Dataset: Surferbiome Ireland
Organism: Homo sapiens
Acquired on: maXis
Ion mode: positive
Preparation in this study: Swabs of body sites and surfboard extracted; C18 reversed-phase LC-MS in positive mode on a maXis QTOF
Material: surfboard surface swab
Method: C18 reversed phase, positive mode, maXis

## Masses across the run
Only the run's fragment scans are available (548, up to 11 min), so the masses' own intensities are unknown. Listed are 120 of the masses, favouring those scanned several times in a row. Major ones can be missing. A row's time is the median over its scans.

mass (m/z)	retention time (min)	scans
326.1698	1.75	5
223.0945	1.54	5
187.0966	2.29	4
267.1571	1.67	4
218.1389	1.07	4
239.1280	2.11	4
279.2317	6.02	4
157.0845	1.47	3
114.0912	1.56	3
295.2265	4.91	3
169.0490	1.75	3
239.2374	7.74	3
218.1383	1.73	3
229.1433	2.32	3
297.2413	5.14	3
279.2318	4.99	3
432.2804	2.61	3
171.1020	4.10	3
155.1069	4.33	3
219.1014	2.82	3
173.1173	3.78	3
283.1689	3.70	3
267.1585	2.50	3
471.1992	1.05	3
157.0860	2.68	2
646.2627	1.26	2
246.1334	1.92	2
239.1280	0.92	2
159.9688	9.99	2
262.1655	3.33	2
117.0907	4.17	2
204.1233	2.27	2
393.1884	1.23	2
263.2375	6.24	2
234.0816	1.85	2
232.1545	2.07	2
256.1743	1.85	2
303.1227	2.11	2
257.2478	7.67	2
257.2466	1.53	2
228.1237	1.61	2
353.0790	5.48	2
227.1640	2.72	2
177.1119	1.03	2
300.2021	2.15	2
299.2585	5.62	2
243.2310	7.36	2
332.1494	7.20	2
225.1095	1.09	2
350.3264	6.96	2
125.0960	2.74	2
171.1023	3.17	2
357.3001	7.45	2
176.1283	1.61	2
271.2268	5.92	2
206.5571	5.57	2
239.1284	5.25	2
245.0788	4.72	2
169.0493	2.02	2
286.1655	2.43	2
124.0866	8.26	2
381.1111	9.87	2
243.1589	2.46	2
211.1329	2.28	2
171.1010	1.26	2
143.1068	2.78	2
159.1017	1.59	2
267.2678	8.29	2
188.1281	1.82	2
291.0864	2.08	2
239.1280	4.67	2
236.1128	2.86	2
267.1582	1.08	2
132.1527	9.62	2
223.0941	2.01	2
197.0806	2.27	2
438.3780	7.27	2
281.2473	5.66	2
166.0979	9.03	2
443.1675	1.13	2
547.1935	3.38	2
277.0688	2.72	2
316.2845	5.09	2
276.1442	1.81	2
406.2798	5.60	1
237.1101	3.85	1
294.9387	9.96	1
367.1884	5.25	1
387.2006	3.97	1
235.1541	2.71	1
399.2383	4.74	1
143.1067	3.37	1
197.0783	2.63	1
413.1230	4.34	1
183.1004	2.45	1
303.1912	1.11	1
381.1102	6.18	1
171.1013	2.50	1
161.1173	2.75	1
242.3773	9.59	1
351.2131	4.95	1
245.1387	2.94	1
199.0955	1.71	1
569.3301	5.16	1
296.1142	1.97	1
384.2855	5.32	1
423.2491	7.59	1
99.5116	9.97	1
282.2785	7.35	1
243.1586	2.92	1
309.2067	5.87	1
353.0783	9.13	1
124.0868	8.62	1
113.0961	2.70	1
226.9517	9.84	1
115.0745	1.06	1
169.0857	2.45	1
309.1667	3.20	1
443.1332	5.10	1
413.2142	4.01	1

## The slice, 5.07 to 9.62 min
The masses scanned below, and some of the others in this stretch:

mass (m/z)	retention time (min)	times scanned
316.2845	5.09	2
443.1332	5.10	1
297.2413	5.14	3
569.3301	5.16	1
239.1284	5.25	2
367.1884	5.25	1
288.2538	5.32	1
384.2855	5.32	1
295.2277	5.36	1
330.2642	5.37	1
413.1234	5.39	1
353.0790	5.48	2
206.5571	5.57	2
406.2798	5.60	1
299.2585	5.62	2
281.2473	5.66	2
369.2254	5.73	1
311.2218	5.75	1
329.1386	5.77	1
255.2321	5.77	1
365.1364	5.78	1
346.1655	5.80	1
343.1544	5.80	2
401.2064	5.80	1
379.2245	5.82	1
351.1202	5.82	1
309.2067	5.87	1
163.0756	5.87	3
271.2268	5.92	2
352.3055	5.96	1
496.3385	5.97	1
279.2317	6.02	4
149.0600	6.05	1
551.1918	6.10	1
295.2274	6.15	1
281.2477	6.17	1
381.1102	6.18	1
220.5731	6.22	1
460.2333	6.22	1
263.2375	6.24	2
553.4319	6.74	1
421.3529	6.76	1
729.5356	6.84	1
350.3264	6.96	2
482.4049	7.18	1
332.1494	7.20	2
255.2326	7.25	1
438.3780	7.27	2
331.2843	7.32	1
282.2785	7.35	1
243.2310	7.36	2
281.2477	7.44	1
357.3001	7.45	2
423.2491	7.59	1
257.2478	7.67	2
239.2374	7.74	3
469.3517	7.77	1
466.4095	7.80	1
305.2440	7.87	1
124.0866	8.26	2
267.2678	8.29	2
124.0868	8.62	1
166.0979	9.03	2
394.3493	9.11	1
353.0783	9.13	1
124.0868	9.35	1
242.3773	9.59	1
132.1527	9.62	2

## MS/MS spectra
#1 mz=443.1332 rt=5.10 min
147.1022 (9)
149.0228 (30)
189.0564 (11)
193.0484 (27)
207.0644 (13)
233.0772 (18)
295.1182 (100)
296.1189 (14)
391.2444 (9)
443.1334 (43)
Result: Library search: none. Formula: undetermined. By mass alone: 147.1022 C7H15O3+.

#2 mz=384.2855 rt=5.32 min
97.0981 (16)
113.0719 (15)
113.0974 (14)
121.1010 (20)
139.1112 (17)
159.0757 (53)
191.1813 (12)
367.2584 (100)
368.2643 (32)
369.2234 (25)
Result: The ion is C20H38N3O4+. (p = 0.95)

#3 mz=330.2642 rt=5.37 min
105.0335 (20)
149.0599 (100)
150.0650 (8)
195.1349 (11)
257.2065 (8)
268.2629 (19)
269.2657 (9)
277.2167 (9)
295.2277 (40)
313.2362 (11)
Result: The ion is C18H36NO4+. (p = 0.96)

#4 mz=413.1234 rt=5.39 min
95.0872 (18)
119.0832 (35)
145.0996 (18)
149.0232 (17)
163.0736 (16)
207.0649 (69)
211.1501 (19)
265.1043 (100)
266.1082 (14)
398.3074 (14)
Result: The ion at 207.0649 would be the monomer if this is a proton-bound dimer. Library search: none. Formula: undetermined.

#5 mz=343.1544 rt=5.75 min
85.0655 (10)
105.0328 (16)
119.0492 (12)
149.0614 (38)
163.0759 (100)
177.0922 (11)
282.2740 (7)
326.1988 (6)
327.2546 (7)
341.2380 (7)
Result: [M+H]+ of C20H22O5; best candidate, uncertain: Di(propylene glycol) dibenzoate, CC(COCC(C)OC(=O)c1ccccc1)OC(=O)c1ccccc1. (p = 0.54).
Ranked candidates for C20H22O5 [M+H]+:
Di(propylene glycol) dibenzoate, CC(COCC(C)OC(=O)c1ccccc1)OC(=O)c1ccccc1, p=54%
2-(2-benzoyloxypropoxy)propyl benzoate, CC(COC(=O)c1ccccc1)OCC(C)OC(=O)c1ccccc1, p=3%
not listed, p=43%

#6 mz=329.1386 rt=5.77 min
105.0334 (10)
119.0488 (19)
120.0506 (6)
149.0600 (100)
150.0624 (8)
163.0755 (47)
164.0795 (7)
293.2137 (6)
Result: Ion C19H21O5+, likely [M+H]+ of C19H20O5; structure open. This scan alone may not settle the call. (p = 0.90)

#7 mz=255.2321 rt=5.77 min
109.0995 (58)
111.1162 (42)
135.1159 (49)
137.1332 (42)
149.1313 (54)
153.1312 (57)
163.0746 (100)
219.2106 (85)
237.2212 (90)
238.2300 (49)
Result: The ion is C16H31O2+. Some main peaks are unassigned, so the spectrum may be mixed.

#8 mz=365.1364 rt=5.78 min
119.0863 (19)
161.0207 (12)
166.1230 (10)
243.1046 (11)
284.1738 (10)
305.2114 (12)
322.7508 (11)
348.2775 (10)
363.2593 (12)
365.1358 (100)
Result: Tentative composition C20H22NaO5+.

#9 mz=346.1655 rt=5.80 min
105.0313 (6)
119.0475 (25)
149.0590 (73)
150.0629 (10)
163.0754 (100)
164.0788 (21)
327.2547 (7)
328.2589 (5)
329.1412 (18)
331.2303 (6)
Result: Appears at about the same time as scan 6, and together they fit one molecule, C19H20O5, as [M+H]+ there and [M+NH4]+ here. That would make the ion C19H24NO5+.

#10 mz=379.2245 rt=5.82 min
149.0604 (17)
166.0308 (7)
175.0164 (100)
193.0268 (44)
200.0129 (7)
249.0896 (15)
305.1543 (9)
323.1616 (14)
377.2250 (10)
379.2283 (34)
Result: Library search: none. Formula: undetermined. Mass differences fit C4H8 to 323.1616.

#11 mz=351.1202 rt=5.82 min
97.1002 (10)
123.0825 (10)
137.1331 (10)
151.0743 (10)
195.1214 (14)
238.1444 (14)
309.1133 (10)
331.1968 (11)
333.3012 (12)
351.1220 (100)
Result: Elutes with scan 6, and together they fit one molecule, C19H20O5, as [M+H]+ there and [M+Na]+ here. The ion is then C19H20NaO5+.

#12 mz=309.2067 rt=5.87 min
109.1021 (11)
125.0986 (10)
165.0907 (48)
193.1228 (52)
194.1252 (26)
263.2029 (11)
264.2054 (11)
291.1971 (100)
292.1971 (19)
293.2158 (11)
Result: A weak lead: FA 18:4;O2, C18H28O4, [M+H]+. (p = 0.56)

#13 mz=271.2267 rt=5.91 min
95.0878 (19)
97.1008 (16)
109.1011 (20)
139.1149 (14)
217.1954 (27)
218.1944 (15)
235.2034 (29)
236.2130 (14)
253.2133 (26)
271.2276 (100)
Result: The ion is C16H31O3+.

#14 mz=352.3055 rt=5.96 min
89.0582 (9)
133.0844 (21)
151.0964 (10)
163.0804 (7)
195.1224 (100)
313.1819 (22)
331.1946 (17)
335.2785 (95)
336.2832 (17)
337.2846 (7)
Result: Tentative composition C18H42NO5+. (p = 0.64).
Ranked candidates for C18H38O5 [M+NH4]+:
2-[2-[2-(2-decoxyethoxy)ethoxy]ethoxy]ethanol, CCCCCCCCCCOCCOCCOCCOCCO, p=38%
2-[2-[2-(2-decan-4-yloxyethoxy)ethoxy]ethoxy]ethanol, CCCCCCC(CCC)OCCOCCOCCOCCO, p=4%
not listed, p=58%

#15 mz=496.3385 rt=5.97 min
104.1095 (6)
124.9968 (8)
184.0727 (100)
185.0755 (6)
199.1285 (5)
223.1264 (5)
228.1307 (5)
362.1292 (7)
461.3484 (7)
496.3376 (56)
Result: Tentative composition C24H51NO7P+. (p = 0.57)

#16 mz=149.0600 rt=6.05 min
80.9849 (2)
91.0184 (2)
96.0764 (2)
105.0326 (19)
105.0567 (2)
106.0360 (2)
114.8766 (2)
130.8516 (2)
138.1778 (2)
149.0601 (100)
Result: Ion C9H9O2+, likely [M+H]+ of C9H8O2; structure open. (p = 0.83).
Ranked candidates for C9H8O2 [M+H]+:
Cinnamic acid, O=C(O)C=Cc1ccccc1, p=44%
Vinyl benzoate, C=COC(=O)c1ccccc1, p=13%
not listed, p=43%

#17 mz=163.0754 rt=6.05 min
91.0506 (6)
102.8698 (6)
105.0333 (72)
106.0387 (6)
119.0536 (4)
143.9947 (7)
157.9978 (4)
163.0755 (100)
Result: Ion C10H11O2+, likely [M+H]+ of C10H10O2; structure open. (p = 0.85).
Ranked candidates for C10H10O2 [M+H]+:
3-methyl-2,4-benzodioxepine, CC1OC=c2ccccc2=CO1, p=20%
Benzoylacetone, CC(=O)CC(=O)c1ccccc1, p=16%
Allyl benzoate, C=CCOC(=O)c1ccccc1, p=14%
1-ethynyl-4-(methoxymethoxy)benzene, C#Cc1ccc(OCOC)cc1, p=4%
not listed, p=46%

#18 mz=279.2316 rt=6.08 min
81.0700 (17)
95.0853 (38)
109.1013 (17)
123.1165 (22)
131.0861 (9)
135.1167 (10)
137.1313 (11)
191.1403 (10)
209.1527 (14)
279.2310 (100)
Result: The ion is C18H31O2+. (p = 1.00)

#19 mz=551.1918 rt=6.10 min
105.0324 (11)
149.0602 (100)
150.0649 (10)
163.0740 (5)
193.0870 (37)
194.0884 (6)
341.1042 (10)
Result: Tentative composition C30H31O10+. This ion alone may not settle the call. (p = 0.60)

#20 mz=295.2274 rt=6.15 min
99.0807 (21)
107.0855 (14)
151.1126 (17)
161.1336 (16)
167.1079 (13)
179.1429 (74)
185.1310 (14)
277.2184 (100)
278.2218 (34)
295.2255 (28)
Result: The ion is C18H31O3+. This scan alone may not settle the call.

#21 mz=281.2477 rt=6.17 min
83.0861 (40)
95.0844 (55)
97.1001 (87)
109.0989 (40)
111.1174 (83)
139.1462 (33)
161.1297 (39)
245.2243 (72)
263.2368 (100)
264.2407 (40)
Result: The ion is C18H33O2+. This scan alone may not settle the call.

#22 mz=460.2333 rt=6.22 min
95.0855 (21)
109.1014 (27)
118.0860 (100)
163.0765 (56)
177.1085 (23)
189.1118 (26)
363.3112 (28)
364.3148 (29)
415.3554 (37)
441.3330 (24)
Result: Tentative composition C25H34NO7+.

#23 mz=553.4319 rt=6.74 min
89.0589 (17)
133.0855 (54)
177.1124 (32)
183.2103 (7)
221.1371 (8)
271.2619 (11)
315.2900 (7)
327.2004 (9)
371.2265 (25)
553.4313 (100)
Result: Ion C29H61O9+, likely [M+H]+ of C29H60O9; structure open. (p = 0.96).
Ranked candidates for C29H60O9 [M+H]+:
CCCCCCCCCCCCCOCCOCCOCCOCCOCCOCCOCCOCCO, p=36%
CC(C)CCCCCCCCCCOCCOCCOCCOCCOCCOCCOCCOCCO, p=5%
not listed, p=59%

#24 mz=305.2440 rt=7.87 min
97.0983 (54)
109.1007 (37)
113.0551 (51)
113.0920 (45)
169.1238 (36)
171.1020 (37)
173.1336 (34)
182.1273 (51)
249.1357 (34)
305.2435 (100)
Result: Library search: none. Formula: undetermined. By mass alone: 109.1007 C8H13+.

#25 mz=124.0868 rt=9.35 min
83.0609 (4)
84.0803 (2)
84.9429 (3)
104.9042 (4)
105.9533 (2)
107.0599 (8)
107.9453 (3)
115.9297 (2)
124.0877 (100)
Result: The ion is C6H10N3+. (p = 1.00)

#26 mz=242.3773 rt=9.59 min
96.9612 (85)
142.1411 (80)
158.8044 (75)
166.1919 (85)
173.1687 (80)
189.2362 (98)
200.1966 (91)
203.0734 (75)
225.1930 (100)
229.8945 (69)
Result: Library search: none. Formula: undetermined.

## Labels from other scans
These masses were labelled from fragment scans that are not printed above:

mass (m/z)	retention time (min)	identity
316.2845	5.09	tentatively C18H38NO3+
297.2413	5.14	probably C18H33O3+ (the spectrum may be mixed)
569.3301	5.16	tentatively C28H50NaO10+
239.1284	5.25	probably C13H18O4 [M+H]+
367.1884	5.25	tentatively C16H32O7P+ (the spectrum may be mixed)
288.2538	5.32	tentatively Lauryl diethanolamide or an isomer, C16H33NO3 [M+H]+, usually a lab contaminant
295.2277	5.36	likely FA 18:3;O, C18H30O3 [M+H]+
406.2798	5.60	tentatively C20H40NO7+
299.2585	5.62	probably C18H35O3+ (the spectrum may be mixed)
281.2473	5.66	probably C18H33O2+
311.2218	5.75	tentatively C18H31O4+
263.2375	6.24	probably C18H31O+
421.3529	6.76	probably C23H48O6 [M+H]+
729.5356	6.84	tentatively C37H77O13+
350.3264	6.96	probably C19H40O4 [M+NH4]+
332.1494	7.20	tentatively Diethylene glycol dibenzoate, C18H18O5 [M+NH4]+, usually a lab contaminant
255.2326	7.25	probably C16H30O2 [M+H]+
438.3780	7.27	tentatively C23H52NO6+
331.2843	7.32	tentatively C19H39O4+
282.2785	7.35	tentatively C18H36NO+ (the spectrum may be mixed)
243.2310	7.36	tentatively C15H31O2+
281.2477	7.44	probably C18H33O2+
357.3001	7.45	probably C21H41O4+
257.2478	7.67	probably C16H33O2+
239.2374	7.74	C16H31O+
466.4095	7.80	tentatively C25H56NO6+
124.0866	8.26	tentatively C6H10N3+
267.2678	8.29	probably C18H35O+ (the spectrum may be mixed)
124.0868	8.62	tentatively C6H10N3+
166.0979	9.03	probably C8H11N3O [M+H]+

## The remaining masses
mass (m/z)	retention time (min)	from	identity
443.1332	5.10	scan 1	unknown
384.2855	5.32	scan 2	C20H38N3O4+
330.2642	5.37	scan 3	C18H36NO4+
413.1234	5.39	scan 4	unknown
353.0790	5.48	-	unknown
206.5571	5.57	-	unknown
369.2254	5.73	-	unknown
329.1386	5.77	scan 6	probably C19H20O5 [M+H]+
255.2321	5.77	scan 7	probably C16H31O2+ (the spectrum may be mixed)
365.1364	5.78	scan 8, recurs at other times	tentatively C20H22NaO5+ (perhaps background, or a peak's tail)
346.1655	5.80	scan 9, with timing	probably [M+NH4]+ of the molecule that gives 329.1386 (C19H20O5)
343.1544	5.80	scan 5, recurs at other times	tentatively Di(propylene glycol) dibenzoate, C20H22O5 [M+H]+, usually a lab contaminant (perhaps background, or a peak's tail)
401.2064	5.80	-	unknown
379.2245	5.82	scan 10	unknown
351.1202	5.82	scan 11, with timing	probably [M+Na]+ of the molecule that gives 329.1386 (C19H20O5)
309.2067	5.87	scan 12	tentatively FA 18:4;O2, C18H28O4 [M+H]+
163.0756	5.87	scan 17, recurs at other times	probably C10H10O2 [M+H]+ (perhaps background, or a peak's tail)
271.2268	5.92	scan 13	probably C16H31O3+
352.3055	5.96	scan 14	tentatively C18H42NO5+
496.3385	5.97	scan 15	tentatively C24H51NO7P+
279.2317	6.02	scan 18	C18H31O2+
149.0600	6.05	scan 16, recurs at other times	probably C9H8O2 [M+H]+ (perhaps background, or a peak's tail)
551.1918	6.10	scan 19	tentatively C30H31O10+
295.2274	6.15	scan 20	probably C18H31O3+
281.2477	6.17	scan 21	probably C18H33O2+
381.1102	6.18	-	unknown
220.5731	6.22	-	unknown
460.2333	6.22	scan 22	tentatively C25H34NO7+
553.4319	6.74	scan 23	probably C29H60O9 [M+H]+
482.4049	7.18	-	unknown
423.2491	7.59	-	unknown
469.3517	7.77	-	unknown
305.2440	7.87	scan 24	unknown
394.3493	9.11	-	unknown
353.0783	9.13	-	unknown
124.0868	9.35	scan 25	C6H10N3+
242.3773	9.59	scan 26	unknown
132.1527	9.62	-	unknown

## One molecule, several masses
- At 5.77 min, 3 masses probably come from one molecule, C19H20O5: 329.1386 [M+H]+, 351.1202 [M+Na]+ and 346.1655 [M+NH4]+.